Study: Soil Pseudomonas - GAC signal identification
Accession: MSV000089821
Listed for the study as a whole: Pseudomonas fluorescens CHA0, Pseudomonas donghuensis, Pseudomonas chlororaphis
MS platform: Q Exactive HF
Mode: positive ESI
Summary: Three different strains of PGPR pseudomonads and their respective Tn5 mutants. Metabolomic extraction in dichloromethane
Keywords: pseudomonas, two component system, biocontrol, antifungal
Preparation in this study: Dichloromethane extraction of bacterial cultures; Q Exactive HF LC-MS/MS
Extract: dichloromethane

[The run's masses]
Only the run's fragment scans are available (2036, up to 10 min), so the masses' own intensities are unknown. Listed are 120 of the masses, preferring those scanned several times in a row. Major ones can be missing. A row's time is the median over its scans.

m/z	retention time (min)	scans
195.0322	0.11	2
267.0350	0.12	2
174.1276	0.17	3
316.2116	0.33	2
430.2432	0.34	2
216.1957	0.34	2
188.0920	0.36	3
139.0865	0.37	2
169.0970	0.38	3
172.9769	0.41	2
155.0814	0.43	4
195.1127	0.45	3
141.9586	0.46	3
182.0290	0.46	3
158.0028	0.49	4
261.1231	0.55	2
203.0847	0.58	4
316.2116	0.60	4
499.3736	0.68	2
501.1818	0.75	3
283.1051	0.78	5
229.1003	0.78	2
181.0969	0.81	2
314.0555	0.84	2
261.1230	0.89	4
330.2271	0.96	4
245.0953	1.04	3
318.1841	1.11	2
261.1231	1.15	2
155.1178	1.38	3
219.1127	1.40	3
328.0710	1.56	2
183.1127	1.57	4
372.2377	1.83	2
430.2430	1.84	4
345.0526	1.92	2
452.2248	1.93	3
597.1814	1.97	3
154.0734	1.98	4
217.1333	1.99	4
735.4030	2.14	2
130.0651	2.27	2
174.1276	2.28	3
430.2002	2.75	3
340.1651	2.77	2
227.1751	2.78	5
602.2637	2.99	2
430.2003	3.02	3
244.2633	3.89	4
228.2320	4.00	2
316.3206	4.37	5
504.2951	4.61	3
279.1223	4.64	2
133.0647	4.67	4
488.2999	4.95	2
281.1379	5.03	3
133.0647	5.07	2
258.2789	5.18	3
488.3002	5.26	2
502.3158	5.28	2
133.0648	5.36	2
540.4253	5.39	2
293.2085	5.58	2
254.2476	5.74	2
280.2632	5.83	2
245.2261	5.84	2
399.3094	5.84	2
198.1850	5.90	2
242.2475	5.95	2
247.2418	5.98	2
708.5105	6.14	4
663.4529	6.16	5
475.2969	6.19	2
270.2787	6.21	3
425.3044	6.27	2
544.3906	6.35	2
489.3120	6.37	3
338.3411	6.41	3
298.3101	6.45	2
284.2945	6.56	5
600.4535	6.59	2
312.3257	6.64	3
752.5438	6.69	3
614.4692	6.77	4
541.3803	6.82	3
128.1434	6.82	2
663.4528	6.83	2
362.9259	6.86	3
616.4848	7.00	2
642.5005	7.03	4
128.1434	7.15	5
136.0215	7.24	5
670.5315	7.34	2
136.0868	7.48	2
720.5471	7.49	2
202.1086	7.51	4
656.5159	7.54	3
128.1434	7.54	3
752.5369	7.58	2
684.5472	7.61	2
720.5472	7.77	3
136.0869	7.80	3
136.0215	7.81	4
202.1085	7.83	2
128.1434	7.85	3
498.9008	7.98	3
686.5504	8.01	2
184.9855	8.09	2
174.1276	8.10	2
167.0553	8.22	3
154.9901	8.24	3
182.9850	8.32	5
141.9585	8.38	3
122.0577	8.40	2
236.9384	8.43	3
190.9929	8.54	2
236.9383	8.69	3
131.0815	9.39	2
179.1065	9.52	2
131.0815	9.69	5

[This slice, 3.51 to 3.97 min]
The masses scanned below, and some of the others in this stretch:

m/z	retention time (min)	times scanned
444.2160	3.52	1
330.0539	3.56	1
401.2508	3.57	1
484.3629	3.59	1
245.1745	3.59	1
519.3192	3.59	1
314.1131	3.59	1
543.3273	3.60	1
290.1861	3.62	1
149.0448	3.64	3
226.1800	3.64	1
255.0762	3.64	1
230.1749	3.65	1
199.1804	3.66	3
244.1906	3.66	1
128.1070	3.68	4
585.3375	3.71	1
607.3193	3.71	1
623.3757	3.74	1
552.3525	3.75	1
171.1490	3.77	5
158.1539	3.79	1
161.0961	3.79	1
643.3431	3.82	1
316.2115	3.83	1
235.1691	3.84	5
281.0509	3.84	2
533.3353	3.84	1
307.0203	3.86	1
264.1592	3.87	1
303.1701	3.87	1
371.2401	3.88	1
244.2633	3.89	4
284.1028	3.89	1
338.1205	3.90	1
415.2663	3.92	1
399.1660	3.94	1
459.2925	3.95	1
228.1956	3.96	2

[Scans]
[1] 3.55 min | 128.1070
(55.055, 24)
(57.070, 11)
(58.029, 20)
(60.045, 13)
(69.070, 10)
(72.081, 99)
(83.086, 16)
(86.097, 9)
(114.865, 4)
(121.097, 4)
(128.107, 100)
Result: Ion formula C7H14NO+; adduct and structure open. Confidence 0.97.
Peaks:
  128.107: precursor
  86.097: C5H12N+ (loss of C2H2O)
  83.086: C6H11+ (loss of CH3NO)
  72.081: C4H10N+ (loss of C3H4O)
  69.070: C5H9+ (loss of C2H5NO)
  60.045: C2H6NO+ (loss of C5H8)
  58.029: C2H4NO+ (loss of C5H10)
  57.070: C4H9+ (loss of C3H5NO)
  55.055: C4H7+ (loss of C3H7NO)

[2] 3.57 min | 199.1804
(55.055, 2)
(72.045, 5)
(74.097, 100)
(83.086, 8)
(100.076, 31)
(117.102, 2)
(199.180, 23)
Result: C11H23N2O+; most likely C11H22N2O as [M+H]+. No structure assigned. Confidence 0.96. Likely class: Organic carbonic acids and derivatives.
Peaks:
  199.180: precursor
  100.076: C5H10NO+ (loss of C6H13N)
  83.086: C6H11+
  74.097: C4H12N+
  72.045: C3H6NO+
Possible structures for C11H22N2O [M+H]+ (probability):
  3-cyclohexyl-1,1-diethylurea, CCN(CC)C(=O)NC1CCCCC1 0.20
  none of these 0.80

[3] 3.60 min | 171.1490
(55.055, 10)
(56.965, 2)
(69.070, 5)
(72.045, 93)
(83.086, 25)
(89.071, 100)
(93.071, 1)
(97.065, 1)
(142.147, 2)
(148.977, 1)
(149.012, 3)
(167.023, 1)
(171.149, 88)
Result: C9H19N2O+; most likely C9H18N2O as [M+H]+. No structure assigned. Confidence 0.90.
Peaks:
  171.149: precursor
  89.071: C3H9N2O+ (loss of C6H10)
  83.086: C6H11+ (loss of C3H8N2O)
  72.045: C3H6NO+ (loss of C6H13N)
  69.070: C5H9+
  55.055: C4H7+
Possible structures for C9H18N2O [M+H]+ (probability):
  3-Cyclohexyl-1,1-dimethylurea, CN(C)C(=O)NC1CCCCC1 0.28
  none of these 0.72

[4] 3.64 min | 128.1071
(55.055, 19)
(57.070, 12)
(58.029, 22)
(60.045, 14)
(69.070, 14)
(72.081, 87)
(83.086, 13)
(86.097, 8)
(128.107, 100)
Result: Ion formula C7H14NO+; adduct and structure open. Confidence 0.97.
Peaks:
  128.107: precursor
  86.097: C5H12N+ (loss of C2H2O)
  83.086: C6H11+ (loss of CH3NO)
  72.081: C4H10N+ (loss of C3H4O)
  69.070: C5H9+ (loss of C2H5NO)
  60.045: C2H6NO+ (loss of C5H8)
  58.029: C2H4NO+ (loss of C5H10)
  57.070: C4H9+ (loss of C3H5NO)
  55.055: C4H7+ (loss of C3H7NO)

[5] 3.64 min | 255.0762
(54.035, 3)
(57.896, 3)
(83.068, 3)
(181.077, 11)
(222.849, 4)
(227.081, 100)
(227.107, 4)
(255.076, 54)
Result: C14H11N2O3+; most likely C14H10N2O3 as [M+H]+. No structure assigned. Confidence 0.76.
Peaks:
  255.076: precursor
  227.081: C13H11N2O2+ (loss of CO)
  181.077: C12H9N2+ (loss of C2H2O3)

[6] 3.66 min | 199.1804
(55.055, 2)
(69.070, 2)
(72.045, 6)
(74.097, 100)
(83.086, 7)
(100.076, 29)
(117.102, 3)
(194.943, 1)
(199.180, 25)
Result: C11H23N2O+; most likely C11H22N2O as [M+H]+. No structure assigned. Confidence 0.96. Likely class: Organic carbonic acids and derivatives.
Peaks:
  199.180: precursor
  100.076: C5H10NO+ (loss of C6H13N)
  83.086: C6H11+
  74.097: C4H12N+
  72.045: C3H6NO+
Possible structures for C11H22N2O [M+H]+ (probability):
  3-cyclohexyl-1,1-diethylurea, CCN(CC)C(=O)NC1CCCCC1 0.20
  none of these 0.80

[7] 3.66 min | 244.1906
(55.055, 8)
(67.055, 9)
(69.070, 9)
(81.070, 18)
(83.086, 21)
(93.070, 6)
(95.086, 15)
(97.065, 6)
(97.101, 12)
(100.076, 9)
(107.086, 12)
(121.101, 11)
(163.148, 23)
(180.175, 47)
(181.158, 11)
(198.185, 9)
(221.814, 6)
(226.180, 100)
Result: C13H26NO3+; most likely C13H25NO3 as [M+H]+. No structure assigned. Confidence 0.98. Likely class: Fatty Acyls.
Peaks:
  226.180: C13H24NO2+ (loss of H2O)
  198.185: C12H24NO+ (loss of CH2O2)
  180.175: C12H22N+ (loss of CH2O2 + H2O)
  163.148: C12H19+
  121.101: C9H13+
  107.086: C8H11+
  100.076: C5H10NO+
  97.101: C7H13+
  97.065: C6H9O+
  95.086: C7H11+
  93.070: C7H9+
  83.086: C6H11+
  81.070: C6H9+
  69.070: C5H9+
  67.055: C5H7+
  55.055: C4H7+
Possible structures for C13H25NO3 [M+H]+ (probability):
  13-amino-13-oxotridecanoic acid, NC(=O)CCCCCCCCCCCC(=O)O (in silico) 0.21
  none of these 0.79

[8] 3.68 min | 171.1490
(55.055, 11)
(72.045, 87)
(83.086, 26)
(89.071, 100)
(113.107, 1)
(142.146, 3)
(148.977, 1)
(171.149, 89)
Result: C9H19N2O+; most likely C9H18N2O as [M+H]+. No structure assigned. Confidence 0.91.
Peaks:
  171.149: precursor
  89.071: C3H9N2O+ (loss of C6H10)
  83.086: C6H11+ (loss of C3H8N2O)
  72.045: C3H6NO+ (loss of C6H13N)
  55.055: C4H7+
Possible structures for C9H18N2O [M+H]+ (probability):
  3-Cyclohexyl-1,1-dimethylurea, CN(C)C(=O)NC1CCCCC1 0.28
  none of these 0.72

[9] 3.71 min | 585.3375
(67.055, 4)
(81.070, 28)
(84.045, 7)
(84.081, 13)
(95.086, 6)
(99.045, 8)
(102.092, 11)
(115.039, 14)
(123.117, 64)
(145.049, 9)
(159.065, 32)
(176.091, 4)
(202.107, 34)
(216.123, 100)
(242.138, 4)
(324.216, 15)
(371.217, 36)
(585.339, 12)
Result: Ion formula probably C29H49N2O10+. Confidence 0.58.
Peaks:
  585.339: precursor
  371.217: C18H31N2O6+
  324.216: C18H30NO4+
  216.123: C10H18NO4+
  202.107: C9H16NO4+
  159.065: C7H11O4+
  145.049: C6H9O4+
  123.117: C9H15+
  115.039: C5H7O3+
  102.092: C5H12NO+
  99.045: C5H7O2+
  95.086: C7H11+
  84.081: C5H10N+
  84.045: C4H6NO+
  81.070: C6H9+

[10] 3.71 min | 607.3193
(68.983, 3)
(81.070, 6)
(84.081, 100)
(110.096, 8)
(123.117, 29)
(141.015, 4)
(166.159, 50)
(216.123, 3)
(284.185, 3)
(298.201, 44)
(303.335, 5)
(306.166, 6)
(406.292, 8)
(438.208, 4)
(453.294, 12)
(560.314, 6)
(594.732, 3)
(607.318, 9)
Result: Small ions: 123.117 C9H15+, 110.096 C7H12N+, 84.081 C5H10N+, 81.070 C6H9+. Often a marker: 84.081 (lysine or pipecolate immonium); isomers are possible.

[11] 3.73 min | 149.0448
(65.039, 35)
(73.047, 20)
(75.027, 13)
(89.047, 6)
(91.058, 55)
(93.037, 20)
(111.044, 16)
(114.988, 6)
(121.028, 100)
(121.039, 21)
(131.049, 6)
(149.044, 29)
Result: Small ions: 121.039 C6H5N2O+.

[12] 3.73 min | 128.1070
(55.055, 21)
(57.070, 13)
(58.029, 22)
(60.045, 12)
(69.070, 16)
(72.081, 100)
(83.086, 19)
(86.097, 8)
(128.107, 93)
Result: Ion formula C7H14NO+; adduct and structure open. Confidence 0.97.
Peaks:
  128.107: precursor
  86.097: C5H12N+ (loss of C2H2O)
  83.086: C6H11+ (loss of CH3NO)
  72.081: C4H10N+ (loss of C3H4O)
  69.070: C5H9+ (loss of C2H5NO)
  60.045: C2H6NO+ (loss of C5H8)
  58.029: C2H4NO+ (loss of C5H10)
  57.070: C4H9+ (loss of C3H5NO)
  55.055: C4H7+ (loss of C3H7NO)

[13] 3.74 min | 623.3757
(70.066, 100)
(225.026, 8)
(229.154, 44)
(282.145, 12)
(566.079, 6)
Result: Ion formula probably C30H51N6O8+. Confidence 0.81.
Peaks:
  282.145: C13H20N3O4+
  225.026: C7H5N4O5+
  70.066: C4H8N+

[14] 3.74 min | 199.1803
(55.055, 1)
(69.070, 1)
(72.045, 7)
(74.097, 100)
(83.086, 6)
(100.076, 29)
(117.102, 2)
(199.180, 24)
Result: C11H23N2O+; most likely C11H22N2O as [M+H]+. No structure assigned. Confidence 0.96. Likely class: Organic carbonic acids and derivatives.
Peaks:
  199.180: precursor
  100.076: C5H10NO+ (loss of C6H13N)
  83.086: C6H11+
  74.097: C4H12N+
  72.045: C3H6NO+
Possible structures for C11H22N2O [M+H]+ (probability):
  3-cyclohexyl-1,1-diethylurea, CCN(CC)C(=O)NC1CCCCC1 0.20
  none of these 0.80

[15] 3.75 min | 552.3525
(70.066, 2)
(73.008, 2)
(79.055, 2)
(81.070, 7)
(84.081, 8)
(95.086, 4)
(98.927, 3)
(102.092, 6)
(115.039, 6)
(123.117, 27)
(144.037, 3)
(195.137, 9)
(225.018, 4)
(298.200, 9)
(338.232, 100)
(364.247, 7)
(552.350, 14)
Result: Small ions: 123.117 C9H15+, 115.039 C5H7O3+, 102.092 C5H12NO+, 84.081 C5H10N+, 81.070 C6H9+.

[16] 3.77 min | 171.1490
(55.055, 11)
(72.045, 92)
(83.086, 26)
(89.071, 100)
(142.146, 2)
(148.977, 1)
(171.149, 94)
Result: C9H19N2O+; most likely C9H18N2O as [M+H]+. No structure assigned. Confidence 0.91.
Peaks:
  171.149: precursor
  89.071: C3H9N2O+ (loss of C6H10)
  83.086: C6H11+ (loss of C3H8N2O)
  72.045: C3H6NO+ (loss of C6H13N)
  55.055: C4H7+
Possible structures for C9H18N2O [M+H]+ (probability):
  3-Cyclohexyl-1,1-dimethylurea, CN(C)C(=O)NC1CCCCC1 0.28
  none of these 0.72

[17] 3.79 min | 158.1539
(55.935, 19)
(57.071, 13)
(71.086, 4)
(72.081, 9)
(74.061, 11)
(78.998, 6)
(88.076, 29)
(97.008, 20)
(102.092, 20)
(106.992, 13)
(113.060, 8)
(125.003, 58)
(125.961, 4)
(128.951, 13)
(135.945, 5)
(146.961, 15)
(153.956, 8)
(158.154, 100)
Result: C9H20NO+; most likely C9H19NO as [M+H]+. No structure assigned.

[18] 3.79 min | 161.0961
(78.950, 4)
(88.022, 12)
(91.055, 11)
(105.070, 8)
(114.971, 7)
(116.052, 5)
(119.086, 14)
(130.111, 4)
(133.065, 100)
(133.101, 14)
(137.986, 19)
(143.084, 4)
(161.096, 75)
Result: Ion formula C11H13O+; adduct and structure open. Confidence 1.00.
Peaks:
  161.096: precursor
  133.101: C10H13+ (loss of CO)
  133.065: C9H9O+ (loss of C2H4)
  119.086: C9H11+ (loss of C2H2O)
  105.070: C8H9+ (loss of C3H4O)
  91.055: C7H7+ (loss of C4H6O)

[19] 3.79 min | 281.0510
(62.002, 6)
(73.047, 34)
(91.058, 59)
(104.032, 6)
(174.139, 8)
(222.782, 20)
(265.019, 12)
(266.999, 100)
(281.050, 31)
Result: Reads as siloxane background ion. Confidence 0.95.

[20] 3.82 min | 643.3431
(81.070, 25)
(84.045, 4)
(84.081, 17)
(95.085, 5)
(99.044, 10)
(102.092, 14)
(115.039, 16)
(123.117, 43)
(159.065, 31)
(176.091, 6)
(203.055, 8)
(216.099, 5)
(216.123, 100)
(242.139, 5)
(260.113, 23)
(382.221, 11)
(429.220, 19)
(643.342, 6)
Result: Candidate ion formulas, none certain: C31H51N2O12+, score 0.34. Small ions: 159.065 C7H11O4+, 123.117 C9H15+, 115.039 C5H7O3+, 102.092 C5H12NO+, 99.044 C5H7O2+, 95.085 C7H11+, 84.081 C5H10N+, 81.070 C6H9+. Often a marker: 84.081 (lysine or pipecolate immonium); isomers are possible.

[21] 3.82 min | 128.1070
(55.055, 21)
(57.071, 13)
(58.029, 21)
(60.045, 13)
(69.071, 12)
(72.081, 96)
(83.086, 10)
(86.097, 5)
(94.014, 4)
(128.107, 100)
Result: Ion formula C7H14NO+; adduct and structure open. Confidence 0.97.
Peaks:
  128.107: precursor
  86.097: C5H12N+ (loss of C2H2O)
  83.086: C6H11+ (loss of CH3NO)
  72.081: C4H10N+ (loss of C3H4O)
  69.071: C5H9+ (loss of C2H5NO)
  60.045: C2H6NO+ (loss of C5H8)
  58.029: C2H4NO+ (loss of C5H10)
  57.071: C4H9+ (loss of C3H5NO)
  55.055: C4H7+ (loss of C3H7NO)

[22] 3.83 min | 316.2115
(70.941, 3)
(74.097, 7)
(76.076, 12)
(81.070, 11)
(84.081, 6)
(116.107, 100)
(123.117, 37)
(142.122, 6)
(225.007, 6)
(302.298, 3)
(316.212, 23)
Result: C16H30NO5+; most likely C16H29NO5 as [M+H]+. No structure assigned. Confidence 0.99.
Peaks:
  316.212: precursor
  142.122: C8H16NO+
  123.117: C9H15+
  116.107: C6H14NO+
  84.081: C5H10N+
  81.070: C6H9+
  76.076: C3H10NO+
  74.097: C4H12N+
Possible structures for C16H29NO5 [M+H]+ (probability):
  CCCON1C(C)(C)CC(OC(=O)CCC(=O)O)CC1(C)C 0.07
  COCCN1C(C)(C)CC(OC(=O)CCC(=O)O)CC1(C)C (in silico) 0.06
  none of these 0.87

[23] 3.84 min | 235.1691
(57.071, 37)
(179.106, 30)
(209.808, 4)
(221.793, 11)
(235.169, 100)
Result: C15H23O2+; most likely C15H22O2 as [M+H]+. No structure assigned. Confidence 0.93.
Peaks:
  235.169: precursor
  179.106: C11H15O2+ (loss of C4H8)
  57.071: C4H9+
Possible structures for C15H22O2 [M+H]+ (probability):
  3,5-Ditert-butyl-4-hydroxybenzaldehyde, CC(C)(C)c1cc(C=O)cc(C(C)(C)C)c1O 0.36
  3,5-Di-tert-butylsalicylaldehyde, CC(C)(C)c1cc(C=O)c(O)c(C(C)(C)C)c1 0.06
  none of these 0.58

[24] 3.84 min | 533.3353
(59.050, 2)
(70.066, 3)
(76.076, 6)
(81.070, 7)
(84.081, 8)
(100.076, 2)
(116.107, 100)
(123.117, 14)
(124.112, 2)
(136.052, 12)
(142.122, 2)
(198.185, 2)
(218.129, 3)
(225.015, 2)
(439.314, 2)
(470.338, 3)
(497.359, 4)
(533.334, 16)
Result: Small ions: 123.117 C9H15+, 116.107 C6H14NO+, 84.081 C5H10N+, 81.070 C6H9+, 76.076 C3H10NO+.

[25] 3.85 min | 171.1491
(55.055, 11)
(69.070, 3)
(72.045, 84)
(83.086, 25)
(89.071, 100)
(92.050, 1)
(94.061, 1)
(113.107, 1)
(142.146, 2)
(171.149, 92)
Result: C9H19N2O+; most likely C9H18N2O as [M+H]+. No structure assigned. Confidence 0.90.
Peaks:
  171.149: precursor
  89.071: C3H9N2O+ (loss of C6H10)
  83.086: C6H11+ (loss of C3H8N2O)
  72.045: C3H6NO+ (loss of C6H13N)
  55.055: C4H7+
Possible structures for C9H18N2O [M+H]+ (probability):
  3-Cyclohexyl-1,1-dimethylurea, CN(C)C(=O)NC1CCCCC1 0.28
  none of these 0.72

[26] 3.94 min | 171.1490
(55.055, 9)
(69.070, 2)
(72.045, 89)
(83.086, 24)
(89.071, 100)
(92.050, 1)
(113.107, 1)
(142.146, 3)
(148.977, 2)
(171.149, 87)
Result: C9H19N2O+; most likely C9H18N2O as [M+H]+. No structure assigned. Confidence 0.91.
Peaks:
  171.149: precursor
  89.071: C3H9N2O+ (loss of C6H10)
  83.086: C6H11+ (loss of C3H8N2O)
  72.045: C3H6NO+ (loss of C6H13N)
  55.055: C4H7+
Possible structures for C9H18N2O [M+H]+ (probability):
  3-Cyclohexyl-1,1-dimethylurea, CN(C)C(=O)NC1CCCCC1 0.28
  none of these 0.72

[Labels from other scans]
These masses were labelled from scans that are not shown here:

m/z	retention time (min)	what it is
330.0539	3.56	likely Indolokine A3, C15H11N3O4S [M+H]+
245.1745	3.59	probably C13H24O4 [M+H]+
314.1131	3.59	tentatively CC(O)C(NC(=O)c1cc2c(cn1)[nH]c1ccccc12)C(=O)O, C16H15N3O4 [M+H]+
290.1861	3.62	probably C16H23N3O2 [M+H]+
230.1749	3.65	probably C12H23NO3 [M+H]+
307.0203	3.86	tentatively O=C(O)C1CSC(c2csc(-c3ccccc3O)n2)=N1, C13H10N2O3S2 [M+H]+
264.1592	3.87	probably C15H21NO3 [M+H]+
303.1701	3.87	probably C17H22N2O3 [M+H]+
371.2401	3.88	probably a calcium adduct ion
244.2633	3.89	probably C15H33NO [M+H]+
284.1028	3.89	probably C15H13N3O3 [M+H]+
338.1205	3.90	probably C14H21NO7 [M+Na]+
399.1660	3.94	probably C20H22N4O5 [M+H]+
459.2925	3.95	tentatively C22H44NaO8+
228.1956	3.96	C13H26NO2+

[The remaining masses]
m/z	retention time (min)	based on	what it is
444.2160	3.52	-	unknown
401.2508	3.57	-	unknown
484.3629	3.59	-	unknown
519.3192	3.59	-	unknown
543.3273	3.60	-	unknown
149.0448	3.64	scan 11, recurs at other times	unknown (perhaps background, or a peak's tail)
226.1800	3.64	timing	probably [M+H-H2O]+ of the molecule that gives 244.1906 (C13H25NO3)
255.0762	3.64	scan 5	probably C14H10N2O3 [M+H]+
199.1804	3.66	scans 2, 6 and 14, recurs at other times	probably C11H22N2O [M+H]+ (perhaps background, or a peak's tail)
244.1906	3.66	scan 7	probably C13H25NO3 [M+H]+
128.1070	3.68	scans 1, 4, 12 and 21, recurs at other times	C7H14NO+ (perhaps background, or a peak's tail)
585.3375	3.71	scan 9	tentatively C29H49N2O10+
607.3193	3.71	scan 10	unknown
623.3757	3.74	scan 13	tentatively C30H51N6O8+
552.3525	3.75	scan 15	unknown
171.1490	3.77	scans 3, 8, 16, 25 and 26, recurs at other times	probably C9H18N2O [M+H]+ (perhaps background, or a peak's tail)
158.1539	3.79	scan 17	probably C9H19NO [M+H]+
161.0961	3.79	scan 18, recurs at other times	C11H13O+ (perhaps background, or a peak's tail)
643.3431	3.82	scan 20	unknown
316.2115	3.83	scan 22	probably C16H29NO5 [M+H]+
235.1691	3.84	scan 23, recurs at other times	probably C15H22O2 [M+H]+ (perhaps background, or a peak's tail)
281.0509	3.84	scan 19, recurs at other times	probably a siloxane background ion (perhaps background, or a peak's tail)
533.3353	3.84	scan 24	unknown
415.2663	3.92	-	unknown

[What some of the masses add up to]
- At 3.66 min, 2 masses probably come from one molecule, C13H25NO3: 244.1906 [M+H]+ and 226.1800 [M+H-H2O]+.